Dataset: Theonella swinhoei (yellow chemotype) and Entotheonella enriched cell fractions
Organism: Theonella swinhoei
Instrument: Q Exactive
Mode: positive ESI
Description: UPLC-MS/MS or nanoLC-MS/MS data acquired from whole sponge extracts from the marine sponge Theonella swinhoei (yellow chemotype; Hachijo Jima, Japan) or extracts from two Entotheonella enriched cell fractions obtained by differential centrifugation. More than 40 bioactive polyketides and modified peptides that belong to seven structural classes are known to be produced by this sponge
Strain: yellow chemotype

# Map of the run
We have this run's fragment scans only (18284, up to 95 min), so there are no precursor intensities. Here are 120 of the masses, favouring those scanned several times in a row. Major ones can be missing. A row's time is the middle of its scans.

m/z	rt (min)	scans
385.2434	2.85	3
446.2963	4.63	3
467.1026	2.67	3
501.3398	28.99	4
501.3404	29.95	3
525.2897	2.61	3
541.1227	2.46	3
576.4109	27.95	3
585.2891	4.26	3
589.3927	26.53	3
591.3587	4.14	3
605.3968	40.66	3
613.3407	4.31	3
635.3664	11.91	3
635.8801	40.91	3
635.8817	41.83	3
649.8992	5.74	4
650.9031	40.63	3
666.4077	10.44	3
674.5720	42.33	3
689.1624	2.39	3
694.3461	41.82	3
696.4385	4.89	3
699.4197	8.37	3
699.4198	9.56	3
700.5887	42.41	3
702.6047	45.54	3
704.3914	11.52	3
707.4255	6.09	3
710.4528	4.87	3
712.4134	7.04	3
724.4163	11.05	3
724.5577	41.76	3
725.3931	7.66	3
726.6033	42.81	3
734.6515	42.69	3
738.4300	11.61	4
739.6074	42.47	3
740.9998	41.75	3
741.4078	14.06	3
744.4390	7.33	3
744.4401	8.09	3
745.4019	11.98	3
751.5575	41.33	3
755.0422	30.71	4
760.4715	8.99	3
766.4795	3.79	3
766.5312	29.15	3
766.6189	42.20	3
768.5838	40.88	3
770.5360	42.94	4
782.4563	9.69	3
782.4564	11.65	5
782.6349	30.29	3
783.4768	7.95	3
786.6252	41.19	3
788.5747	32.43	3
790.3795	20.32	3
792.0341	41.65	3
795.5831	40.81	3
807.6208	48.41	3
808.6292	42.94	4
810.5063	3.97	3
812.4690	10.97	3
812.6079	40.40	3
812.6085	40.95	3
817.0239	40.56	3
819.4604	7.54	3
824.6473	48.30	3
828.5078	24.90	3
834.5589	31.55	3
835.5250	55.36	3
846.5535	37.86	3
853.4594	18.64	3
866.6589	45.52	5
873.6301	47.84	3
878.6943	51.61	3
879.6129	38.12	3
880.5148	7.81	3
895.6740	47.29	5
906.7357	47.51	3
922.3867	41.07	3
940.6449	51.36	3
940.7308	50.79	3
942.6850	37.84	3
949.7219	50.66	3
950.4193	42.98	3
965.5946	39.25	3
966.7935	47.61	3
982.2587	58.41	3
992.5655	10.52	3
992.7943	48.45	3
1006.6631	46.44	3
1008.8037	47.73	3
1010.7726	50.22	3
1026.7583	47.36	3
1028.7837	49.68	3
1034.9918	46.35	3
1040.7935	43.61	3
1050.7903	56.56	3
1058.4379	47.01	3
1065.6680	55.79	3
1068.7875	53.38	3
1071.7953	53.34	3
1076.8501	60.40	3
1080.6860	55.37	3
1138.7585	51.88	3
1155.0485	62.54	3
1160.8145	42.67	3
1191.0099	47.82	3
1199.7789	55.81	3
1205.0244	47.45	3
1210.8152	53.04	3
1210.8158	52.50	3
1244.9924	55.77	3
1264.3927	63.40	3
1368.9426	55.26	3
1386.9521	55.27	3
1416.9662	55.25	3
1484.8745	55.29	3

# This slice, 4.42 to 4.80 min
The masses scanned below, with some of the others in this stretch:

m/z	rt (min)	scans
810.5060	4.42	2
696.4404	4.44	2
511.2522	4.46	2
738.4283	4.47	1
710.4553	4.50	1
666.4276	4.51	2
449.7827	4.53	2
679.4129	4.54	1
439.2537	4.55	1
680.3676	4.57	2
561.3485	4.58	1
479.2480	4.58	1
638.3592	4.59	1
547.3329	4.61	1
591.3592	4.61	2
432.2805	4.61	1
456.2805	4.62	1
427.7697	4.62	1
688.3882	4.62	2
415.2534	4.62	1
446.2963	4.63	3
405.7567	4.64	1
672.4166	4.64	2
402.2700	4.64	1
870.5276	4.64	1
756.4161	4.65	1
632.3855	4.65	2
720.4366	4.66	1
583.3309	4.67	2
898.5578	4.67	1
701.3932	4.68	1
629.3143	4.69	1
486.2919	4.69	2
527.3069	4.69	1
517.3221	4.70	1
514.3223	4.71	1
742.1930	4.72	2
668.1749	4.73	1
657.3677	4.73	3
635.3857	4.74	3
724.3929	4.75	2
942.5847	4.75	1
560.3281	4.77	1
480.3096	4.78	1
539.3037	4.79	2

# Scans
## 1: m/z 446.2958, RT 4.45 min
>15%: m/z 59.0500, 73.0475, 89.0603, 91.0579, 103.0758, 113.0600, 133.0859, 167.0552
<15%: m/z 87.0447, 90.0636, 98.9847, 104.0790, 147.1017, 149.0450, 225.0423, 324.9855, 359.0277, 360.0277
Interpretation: Tentatively nonaethylene glycol monomethyl ether, COCCOCCOCCOCCOCCOCCOCCOCCOCCO (C19H40O10, [M+NH4]+). (p = 0.62).
Structure candidates for C19H40O10 [M+NH4]+, most likely first:
- nonaethylene glycol monomethyl ether, COCCOCCOCCOCCOCCOCCOCCOCCOCCO: 0.62
- not listed: 0.38
Peak assignments:
- 59.0500 C3H7O+
- 87.0447 C4H7O2+
- 89.0603 C4H9O2+
- 103.0758 C5H11O2+
- 113.0600 C6H9O2+
- 147.1017 C7H15O3+
- 149.0450 C5H9O5+
- 167.0552 C5H11O6+

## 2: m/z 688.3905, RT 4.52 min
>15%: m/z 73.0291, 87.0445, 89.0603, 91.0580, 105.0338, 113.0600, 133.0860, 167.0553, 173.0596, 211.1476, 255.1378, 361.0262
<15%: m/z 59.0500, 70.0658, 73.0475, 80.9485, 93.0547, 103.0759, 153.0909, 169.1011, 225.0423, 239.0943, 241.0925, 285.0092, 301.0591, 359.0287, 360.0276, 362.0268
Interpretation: Small ions: 93.0547 C3H9O3+, 89.0603 C4H9O2+, 87.0445 C4H7O2+, 73.0291 C3H5O2+, 70.0658 C4H8N+, 59.0500 C3H7O+. Often a marker: 89.0603 (polyethylene glycol unit); isomers are possible.

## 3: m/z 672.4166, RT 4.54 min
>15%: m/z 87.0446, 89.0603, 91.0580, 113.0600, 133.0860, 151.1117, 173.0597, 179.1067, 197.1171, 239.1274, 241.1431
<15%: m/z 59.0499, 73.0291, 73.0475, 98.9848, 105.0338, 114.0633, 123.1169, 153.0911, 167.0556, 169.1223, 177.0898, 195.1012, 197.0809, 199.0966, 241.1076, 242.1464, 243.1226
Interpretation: Tentative composition C31H62NO14+. (p = 0.61).
Peak assignments:
- 59.0499 C3H7O+
- 73.0291 C3H5O2+
- 87.0446 C4H7O2+
- 89.0603 C4H9O2+
- 105.0338 C7H5O+
- 113.0600 C6H9O2+
- 123.1169 C9H15+
- 151.1117 C10H15O+
- 153.0911 C9H13O2+
- 167.0556 C5H11O6+
- 169.1223 C10H17O2+
- 177.0898 C11H13O2+
- 179.1067 C11H15O2+
- 195.1012 C11H15O3+
- 197.0809 C10H13O4+
- 197.1171 C11H17O3+
- 199.0966 C10H15O4+
- 239.1274 C13H19O4+
- 241.1076 C12H17O5+
- 241.1431 C13H21O4+
- 243.1226 C12H19O5+

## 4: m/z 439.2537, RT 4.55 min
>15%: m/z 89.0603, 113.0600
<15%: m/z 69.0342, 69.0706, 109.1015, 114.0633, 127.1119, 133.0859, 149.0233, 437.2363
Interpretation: Tentatively C=C(C)C(=O)OCCOCCOCCOCCOCCOCCOCCOCCO or a related isomer (C20H38O10, [M+H]+). (p = 0.50).
Structure candidates for C20H38O10 [M+H]+, most likely first:
- C=C(C)C(=O)OCCOCCOCCOCCOCCOCCOCCOCCO: 0.37
- not listed: 0.63
Peak assignments:
- 69.0342 C4H5O+
- 69.0706 C5H9+
- 89.0603 C4H9O2+
- 109.1015 C8H13+
- 113.0600 C6H9O2+
- 127.1119 C8H15O+

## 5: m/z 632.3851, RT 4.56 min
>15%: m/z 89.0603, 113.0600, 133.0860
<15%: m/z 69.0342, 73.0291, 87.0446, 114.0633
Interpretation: Ion C28H58NO14+, likely [M+NH4]+ of C28H54O14; structure open. (p = 0.80).
Structure candidates for C28H54O14 [M+NH4]+, most likely first:
- C=C(C)C(=O)OCCOCCOCCOCCOCCOCCOCCOCCOCCOCCOCCOCCO: 0.59
- not listed: 0.41
Peak assignments:
- 69.0342 C4H5O+
- 73.0291 C3H5O2+
- 87.0446 C4H7O2+
- 89.0603 C4H9O2+
- 113.0600 C6H9O2+

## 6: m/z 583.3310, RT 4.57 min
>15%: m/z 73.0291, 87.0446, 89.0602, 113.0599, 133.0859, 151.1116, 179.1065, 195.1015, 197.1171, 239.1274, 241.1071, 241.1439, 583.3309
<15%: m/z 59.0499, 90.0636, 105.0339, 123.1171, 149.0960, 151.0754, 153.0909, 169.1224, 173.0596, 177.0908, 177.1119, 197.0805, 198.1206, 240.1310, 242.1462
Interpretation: Ion C25H52NaO13+, likely [M+Na]+ of C25H52O13; structure open. Another ion of the same compound would help confirm this. (p = 0.91).
Peak assignments:
- 59.0499 C3H7O+
- 73.0291 C3H5O2+
- 87.0446 C4H7O2+
- 89.0602 C4H9O2+
- 105.0339 C7H5O+
- 113.0599 C6H9O2+
- 123.1171 C9H15+
- 151.0754 C9H11O2+
- 177.1119 C8H17O4+
- 583.3309 precursor

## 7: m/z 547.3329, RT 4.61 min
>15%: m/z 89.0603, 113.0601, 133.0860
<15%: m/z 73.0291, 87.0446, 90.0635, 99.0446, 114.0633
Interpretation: Likely dodecaethylene glycol, OCCOCCOCCOCCOCCOCCOCCOCCOCCOCCOCCOCCO (C24H50O13, [M+H]+). This scan alone may not settle the call. (p = 0.77).
Structure candidates for C24H50O13 [M+H]+, most likely first:
- dodecaethylene glycol, OCCOCCOCCOCCOCCOCCOCCOCCOCCOCCOCCOCCO: 0.77
- not listed: 0.23
Peak assignments:
- 73.0291 C3H5O2+
- 87.0446 C4H7O2+
- 89.0603 C4H9O2+ (*CCOCCO)
- 99.0446 C5H7O2+
- 113.0601 C6H9O2+

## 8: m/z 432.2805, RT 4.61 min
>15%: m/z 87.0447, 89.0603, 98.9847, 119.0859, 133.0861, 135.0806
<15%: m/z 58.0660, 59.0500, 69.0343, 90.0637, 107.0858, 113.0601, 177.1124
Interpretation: Tentatively Nonaethylene glycol, OCCOCCOCCOCCOCCOCCOCCOCCOCCO or a related isomer (C18H38O10, [M+NH4]+). (p = 0.55).
Structure candidates for C18H38O10 [M+NH4]+, most likely first:
- Nonaethylene glycol, OCCOCCOCCOCCOCCOCCOCCOCCOCCO: 0.42
- not listed: 0.58
Peak assignments:
- 59.0500 C3H7O+
- 69.0343 C4H5O+
- 87.0447 C4H7O2+
- 89.0603 C4H9O2+
- 107.0858 C8H11+
- 113.0601 C6H9O2+
- 119.0859 C9H11+
- 135.0806 C9H11O+
- 177.1124 C8H17O4+

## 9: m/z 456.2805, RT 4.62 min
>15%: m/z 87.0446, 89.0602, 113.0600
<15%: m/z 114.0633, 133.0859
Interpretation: Comes out with scan 4, and the two masses fit one molecule, C20H38O10, as [M+H]+ there and [M+NH4]+ here. Tentatively C=C(C)C(=O)OCCOCCOCCOCCOCCOCCOCCOCCO or a related isomer (C20H38O10, [M+NH4]+). (p = 0.51).
Structure candidates for C20H38O10 [M+NH4]+, most likely first:
- C=C(C)C(=O)OCCOCCOCCOCCOCCOCCOCCOCCO: 0.38
- C#COCCOCCOCCOCCOCCOCCOCCOCCOCCO: 0.04
- not listed: 0.58
Peak assignments:
- 87.0446 C4H7O2+
- 89.0602 C4H9O2+
- 113.0600 C6H9O2+

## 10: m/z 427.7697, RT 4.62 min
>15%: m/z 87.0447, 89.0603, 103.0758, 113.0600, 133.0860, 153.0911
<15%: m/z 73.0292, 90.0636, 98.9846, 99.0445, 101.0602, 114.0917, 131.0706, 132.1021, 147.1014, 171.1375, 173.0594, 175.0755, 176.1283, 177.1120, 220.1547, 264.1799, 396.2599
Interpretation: Small ions: 89.0603 C4H9O2+, 87.0447 C4H7O2+, 73.0292 C3H5O2+. Often a marker: 89.0603 (polyethylene glycol unit); isomers are possible.

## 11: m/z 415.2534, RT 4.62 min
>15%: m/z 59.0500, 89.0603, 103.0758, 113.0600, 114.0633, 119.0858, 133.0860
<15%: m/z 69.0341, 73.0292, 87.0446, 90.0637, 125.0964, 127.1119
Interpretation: Tentative composition C18H39O10+. (p = 0.58).
Structure candidates for C18H38O10 [M+H]+, most likely first:
- Nonaethylene glycol, OCCOCCOCCOCCOCCOCCOCCOCCOCCO: 0.16
- not listed: 0.84
Peak assignments:
- 59.0500 C3H7O+
- 69.0341 C4H5O+
- 73.0292 C3H5O2+
- 87.0446 C4H7O2+
- 89.0603 C4H9O2+
- 103.0758 C5H11O2+
- 113.0600 C6H9O2+
- 119.0858 C9H11+
- 125.0964 C8H13O+
- 127.1119 C8H15O+

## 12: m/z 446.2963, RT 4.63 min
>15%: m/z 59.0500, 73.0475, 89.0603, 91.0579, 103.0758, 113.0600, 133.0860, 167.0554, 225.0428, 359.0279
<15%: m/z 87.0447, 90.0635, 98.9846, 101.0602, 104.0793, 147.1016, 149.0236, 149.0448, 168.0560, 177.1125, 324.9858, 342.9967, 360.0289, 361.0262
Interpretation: Tentatively nonaethylene glycol monomethyl ether, COCCOCCOCCOCCOCCOCCOCCOCCOCCO (C19H40O10, [M+NH4]+). (p = 0.61).
Structure candidates for C19H40O10 [M+NH4]+, most likely first:
- nonaethylene glycol monomethyl ether, COCCOCCOCCOCCOCCOCCOCCOCCOCCO: 0.61
- not listed: 0.39
Peak assignments:
- 59.0500 C3H7O+
- 87.0447 C4H7O2+
- 89.0603 C4H9O2+
- 101.0602 C5H9O2+
- 103.0758 C5H11O2+
- 113.0600 C6H9O2+
- 147.1016 C7H15O3+
- 149.0448 C5H9O5+
- 167.0554 C5H11O6+
- 177.1125 C8H17O4+

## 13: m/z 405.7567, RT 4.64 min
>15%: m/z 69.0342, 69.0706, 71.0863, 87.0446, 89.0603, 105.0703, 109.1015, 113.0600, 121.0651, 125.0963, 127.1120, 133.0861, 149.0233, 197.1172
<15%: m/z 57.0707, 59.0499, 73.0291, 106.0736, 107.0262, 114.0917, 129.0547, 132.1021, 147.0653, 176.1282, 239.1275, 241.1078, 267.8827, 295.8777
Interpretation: Small ions: 89.0603 C4H9O2+, 87.0446 C4H7O2+, 73.0291 C3H5O2+, 71.0863 C5H11+, 69.0706 C5H9+, 59.0499 C3H7O+, 57.0707 C4H9+. Often a marker: 89.0603 (polyethylene glycol unit); isomers are possible.

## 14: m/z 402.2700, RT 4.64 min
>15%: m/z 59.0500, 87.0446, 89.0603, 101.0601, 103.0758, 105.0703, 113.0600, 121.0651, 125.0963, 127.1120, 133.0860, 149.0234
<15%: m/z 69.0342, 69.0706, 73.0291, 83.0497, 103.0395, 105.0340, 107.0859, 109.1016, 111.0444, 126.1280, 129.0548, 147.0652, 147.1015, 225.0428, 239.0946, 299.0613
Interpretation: Tentatively COCCOCCOCCOCCOCCOCCOCCOCCO (C17H36O9, [M+NH4]+). (p = 0.54).
Structure candidates for C17H36O9 [M+NH4]+, most likely first:
- COCCOCCOCCOCCOCCOCCOCCOCCO: 0.54
- not listed: 0.46
Peak assignments:
- 59.0500 C3H7O+
- 69.0342 C4H5O+
- 69.0706 C5H9+
- 73.0291 C3H5O2+
- 83.0497 C5H7O+
- 87.0446 C4H7O2+
- 89.0603 C4H9O2+
- 101.0601 C5H9O2+
- 103.0395 C4H7O3+
- 103.0758 C5H11O2+
- 105.0340 C7H5O+
- 105.0703 C8H9+
- 107.0859 C8H11+
- 109.1016 C8H13+
- 111.0444 C6H7O2+
- 113.0600 C6H9O2+
- 121.0651 C8H9O+
- 125.0963 C8H13O+
- 127.1120 C8H15O+
- 129.0548 C6H9O3+
- 147.0652 C6H11O4+
- 147.1015 C7H15O3+

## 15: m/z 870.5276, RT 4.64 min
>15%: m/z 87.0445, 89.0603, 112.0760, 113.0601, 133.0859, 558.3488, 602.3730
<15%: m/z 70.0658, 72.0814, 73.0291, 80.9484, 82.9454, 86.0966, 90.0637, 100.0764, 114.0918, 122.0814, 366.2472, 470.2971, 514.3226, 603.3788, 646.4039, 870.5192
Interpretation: Small ions: 122.0814 C4H12NO3+, 89.0603 C4H9O2+, 87.0445 C4H7O2+, 73.0291 C3H5O2+. Often a marker: 89.0603 (polyethylene glycol unit); isomers are possible.

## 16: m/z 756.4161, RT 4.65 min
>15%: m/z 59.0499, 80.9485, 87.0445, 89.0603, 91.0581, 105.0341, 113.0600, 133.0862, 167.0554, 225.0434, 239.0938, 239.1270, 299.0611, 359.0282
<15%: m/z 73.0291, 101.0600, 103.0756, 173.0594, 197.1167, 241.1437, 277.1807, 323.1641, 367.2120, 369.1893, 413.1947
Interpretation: Small ions: 89.0603 C4H9O2+, 87.0445 C4H7O2+, 73.0291 C3H5O2+, 59.0499 C3H7O+. Often a marker: 89.0603 (polyethylene glycol unit); isomers are possible.

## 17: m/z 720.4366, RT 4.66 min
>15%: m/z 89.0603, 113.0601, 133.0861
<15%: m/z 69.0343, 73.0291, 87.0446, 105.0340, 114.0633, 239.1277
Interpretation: Tentatively C=C(C)C(=O)OCCOCCOCCOCCOCCOCCOCCOCCOCCOCCOCCOCCOCCOCCO (C32H62O16, [M+NH4]+). (p = 0.50).
Structure candidates for C32H62O16 [M+NH4]+, most likely first:
- C=C(C)C(=O)OCCOCCOCCOCCOCCOCCOCCOCCOCCOCCOCCOCCOCCOCCO: 0.50
- not listed: 0.50
Peak assignments:
- 69.0343 C4H5O+
- 73.0291 C3H5O2+
- 87.0446 C4H7O2+
- 89.0603 C4H9O2+
- 105.0340 C7H5O+
- 113.0601 C6H9O2+
- 239.1277 C13H19O4+

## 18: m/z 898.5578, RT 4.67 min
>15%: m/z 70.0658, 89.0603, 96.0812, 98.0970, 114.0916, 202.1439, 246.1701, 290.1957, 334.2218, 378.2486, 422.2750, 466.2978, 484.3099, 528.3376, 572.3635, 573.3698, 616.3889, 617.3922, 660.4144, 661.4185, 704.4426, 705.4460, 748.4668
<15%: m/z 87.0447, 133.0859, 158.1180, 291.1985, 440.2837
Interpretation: Small ions: 98.0970 C6H12N+, 89.0603 C4H9O2+, 87.0447 C4H7O2+, 70.0658 C4H8N+. Often a marker: 89.0603 (polyethylene glycol unit), 70.0658 (proline immonium); isomers are possible.

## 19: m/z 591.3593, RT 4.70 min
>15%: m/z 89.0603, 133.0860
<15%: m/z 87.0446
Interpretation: Tentative: HO-PEG13-OH (C26H54O14, [M+H]+), OCCOCCOCCOCCOCCOCCOCCOCCOCCOCCOCCOCCOCCO, or a close isomer.
Peak assignments:
- 87.0446 C4H7O2+
- 89.0603 C4H9O2+

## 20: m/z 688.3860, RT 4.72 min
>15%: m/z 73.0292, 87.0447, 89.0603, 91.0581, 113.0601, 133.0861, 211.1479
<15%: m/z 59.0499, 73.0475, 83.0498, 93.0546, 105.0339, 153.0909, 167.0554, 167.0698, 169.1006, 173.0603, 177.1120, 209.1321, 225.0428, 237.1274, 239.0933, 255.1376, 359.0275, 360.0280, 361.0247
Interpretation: Small ions: 89.0603 C4H9O2+, 87.0447 C4H7O2+, 73.0292 C3H5O2+, 59.0499 C3H7O+. Often a marker: 89.0603 (polyethylene glycol unit); isomers are possible. Candidate ion formulas, none certain: C34H58NO13+, score 0.10.

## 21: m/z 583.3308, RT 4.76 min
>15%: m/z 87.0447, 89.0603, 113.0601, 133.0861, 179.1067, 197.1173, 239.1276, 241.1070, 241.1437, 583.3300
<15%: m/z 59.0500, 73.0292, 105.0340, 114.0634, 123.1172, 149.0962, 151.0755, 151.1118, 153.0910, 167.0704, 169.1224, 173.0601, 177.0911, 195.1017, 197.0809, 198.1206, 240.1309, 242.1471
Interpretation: Tentatively COCCOCCOCCOCCOCCOCCOCCOCCOCCOCCOCCOCCO (C25H52O13, [M+Na]+). Another ion of the same compound would help confirm this. (p = 0.68).
Peak assignments:
- 59.0500 C3H7O+
- 73.0292 C3H5O2+
- 87.0447 C4H7O2+
- 89.0603 C4H9O2+
- 105.0340 C7H5O+
- 113.0601 C6H9O2+
- 123.1172 C9H15+
- 149.0962 C10H13O+
- 151.0755 C9H11O2+
- 151.1118 C10H15O+
- 167.0704 C9H11O3+
- 583.3300 precursor

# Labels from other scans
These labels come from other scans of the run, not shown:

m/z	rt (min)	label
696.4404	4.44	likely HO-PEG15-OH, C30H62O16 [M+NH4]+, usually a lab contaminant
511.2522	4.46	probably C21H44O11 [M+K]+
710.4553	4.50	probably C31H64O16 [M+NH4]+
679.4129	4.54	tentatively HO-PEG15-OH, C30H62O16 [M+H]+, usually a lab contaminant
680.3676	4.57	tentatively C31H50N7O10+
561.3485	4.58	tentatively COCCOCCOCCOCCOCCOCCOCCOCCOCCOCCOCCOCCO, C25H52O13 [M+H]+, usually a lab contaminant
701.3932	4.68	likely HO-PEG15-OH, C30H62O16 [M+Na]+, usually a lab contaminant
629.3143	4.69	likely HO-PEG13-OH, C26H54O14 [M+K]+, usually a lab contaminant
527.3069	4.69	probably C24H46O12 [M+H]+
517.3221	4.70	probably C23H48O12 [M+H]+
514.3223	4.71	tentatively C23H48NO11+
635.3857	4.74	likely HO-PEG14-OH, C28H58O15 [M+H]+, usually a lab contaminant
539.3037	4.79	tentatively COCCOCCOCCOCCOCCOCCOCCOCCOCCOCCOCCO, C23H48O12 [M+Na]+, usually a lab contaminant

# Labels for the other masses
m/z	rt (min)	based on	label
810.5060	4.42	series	likely a PEG-type polymer or detergent, in a series 44.026 Da apart in neutral mass
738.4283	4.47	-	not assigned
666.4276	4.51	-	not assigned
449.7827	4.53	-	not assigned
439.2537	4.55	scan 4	tentatively C=C(C)C(=O)OCCOCCOCCOCCOCCOCCOCCOCCO or an isomer, C20H38O10 [M+H]+, usually a lab contaminant
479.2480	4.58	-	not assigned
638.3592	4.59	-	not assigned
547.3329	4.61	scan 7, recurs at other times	likely dodecaethylene glycol, C24H50O13 [M+H]+, usually a lab contaminant (perhaps background, or a peak's tail)
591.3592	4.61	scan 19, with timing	probably [M+H]+ of the molecule that gives 629.3143 (likely HO-PEG13-OH), usually a lab contaminant
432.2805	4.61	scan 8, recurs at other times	tentatively Nonaethylene glycol or an isomer, C18H38O10 [M+NH4]+, usually a lab contaminant (perhaps background, or a peak's tail)
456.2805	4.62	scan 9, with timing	probably [M+NH4]+ of the molecule that gives 439.2537 (tentatively C=C(C)C(=O)OCCOCCOCCOCCOCCOCCOCCOCCO or an isomer), usually a lab contaminant
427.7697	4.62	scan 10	not assigned
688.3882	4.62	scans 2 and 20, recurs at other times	not assigned (perhaps background, or a peak's tail)
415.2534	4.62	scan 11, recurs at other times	tentatively C18H39O10+ (perhaps background, or a peak's tail)
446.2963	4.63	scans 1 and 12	tentatively nonaethylene glycol monomethyl ether, C19H40O10 [M+NH4]+, usually a lab contaminant
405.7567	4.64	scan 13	not assigned
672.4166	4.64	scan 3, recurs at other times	tentatively C31H62NO14+ (perhaps background, or a peak's tail)
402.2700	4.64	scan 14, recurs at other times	tentatively COCCOCCOCCOCCOCCOCCOCCOCCO, C17H36O9 [M+NH4]+, usually a lab contaminant (perhaps background, or a peak's tail)
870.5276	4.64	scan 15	not assigned
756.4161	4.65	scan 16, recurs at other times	not assigned (perhaps background, or a peak's tail)
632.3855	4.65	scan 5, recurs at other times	probably C28H54O14 [M+NH4]+ (perhaps background, or a peak's tail)
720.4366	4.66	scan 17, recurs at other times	tentatively C=C(C)C(=O)OCCOCCOCCOCCOCCOCCOCCOCCOCCOCCOCCOCCOCCOCCO, C32H62O16 [M+NH4]+, usually a lab contaminant (perhaps background, or a peak's tail)
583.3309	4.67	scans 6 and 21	tentatively COCCOCCOCCOCCOCCOCCOCCOCCOCCOCCOCCOCCO, C25H52O13 [M+Na]+, usually a lab contaminant
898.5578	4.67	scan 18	not assigned
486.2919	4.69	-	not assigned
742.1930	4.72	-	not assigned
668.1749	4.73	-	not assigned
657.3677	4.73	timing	probably [M+Na]+ of the molecule that gives 635.3857 (likely HO-PEG14-OH), usually a lab contaminant
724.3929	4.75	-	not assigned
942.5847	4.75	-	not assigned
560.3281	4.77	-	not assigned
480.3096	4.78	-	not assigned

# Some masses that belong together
- At 4.55 min, 2 masses probably come from one molecule, tentatively C=C(C)C(=O)OCCOCCOCCOCCOCCOCCOCCOCCO or an isomer (C20H38O10), usually a lab contaminant: 439.2537 [M+H]+ and 456.2805 [M+NH4]+.
- At 4.69 min, 2 masses probably come from one molecule, likely HO-PEG13-OH (C26H54O14), usually a lab contaminant: 629.3143 [M+K]+ and 591.3592 [M+H]+.
- At 4.74 min, 2 masses probably come from one molecule, likely HO-PEG14-OH (C28H58O15), usually a lab contaminant: 635.3857 [M+H]+ and 657.3677 [M+Na]+.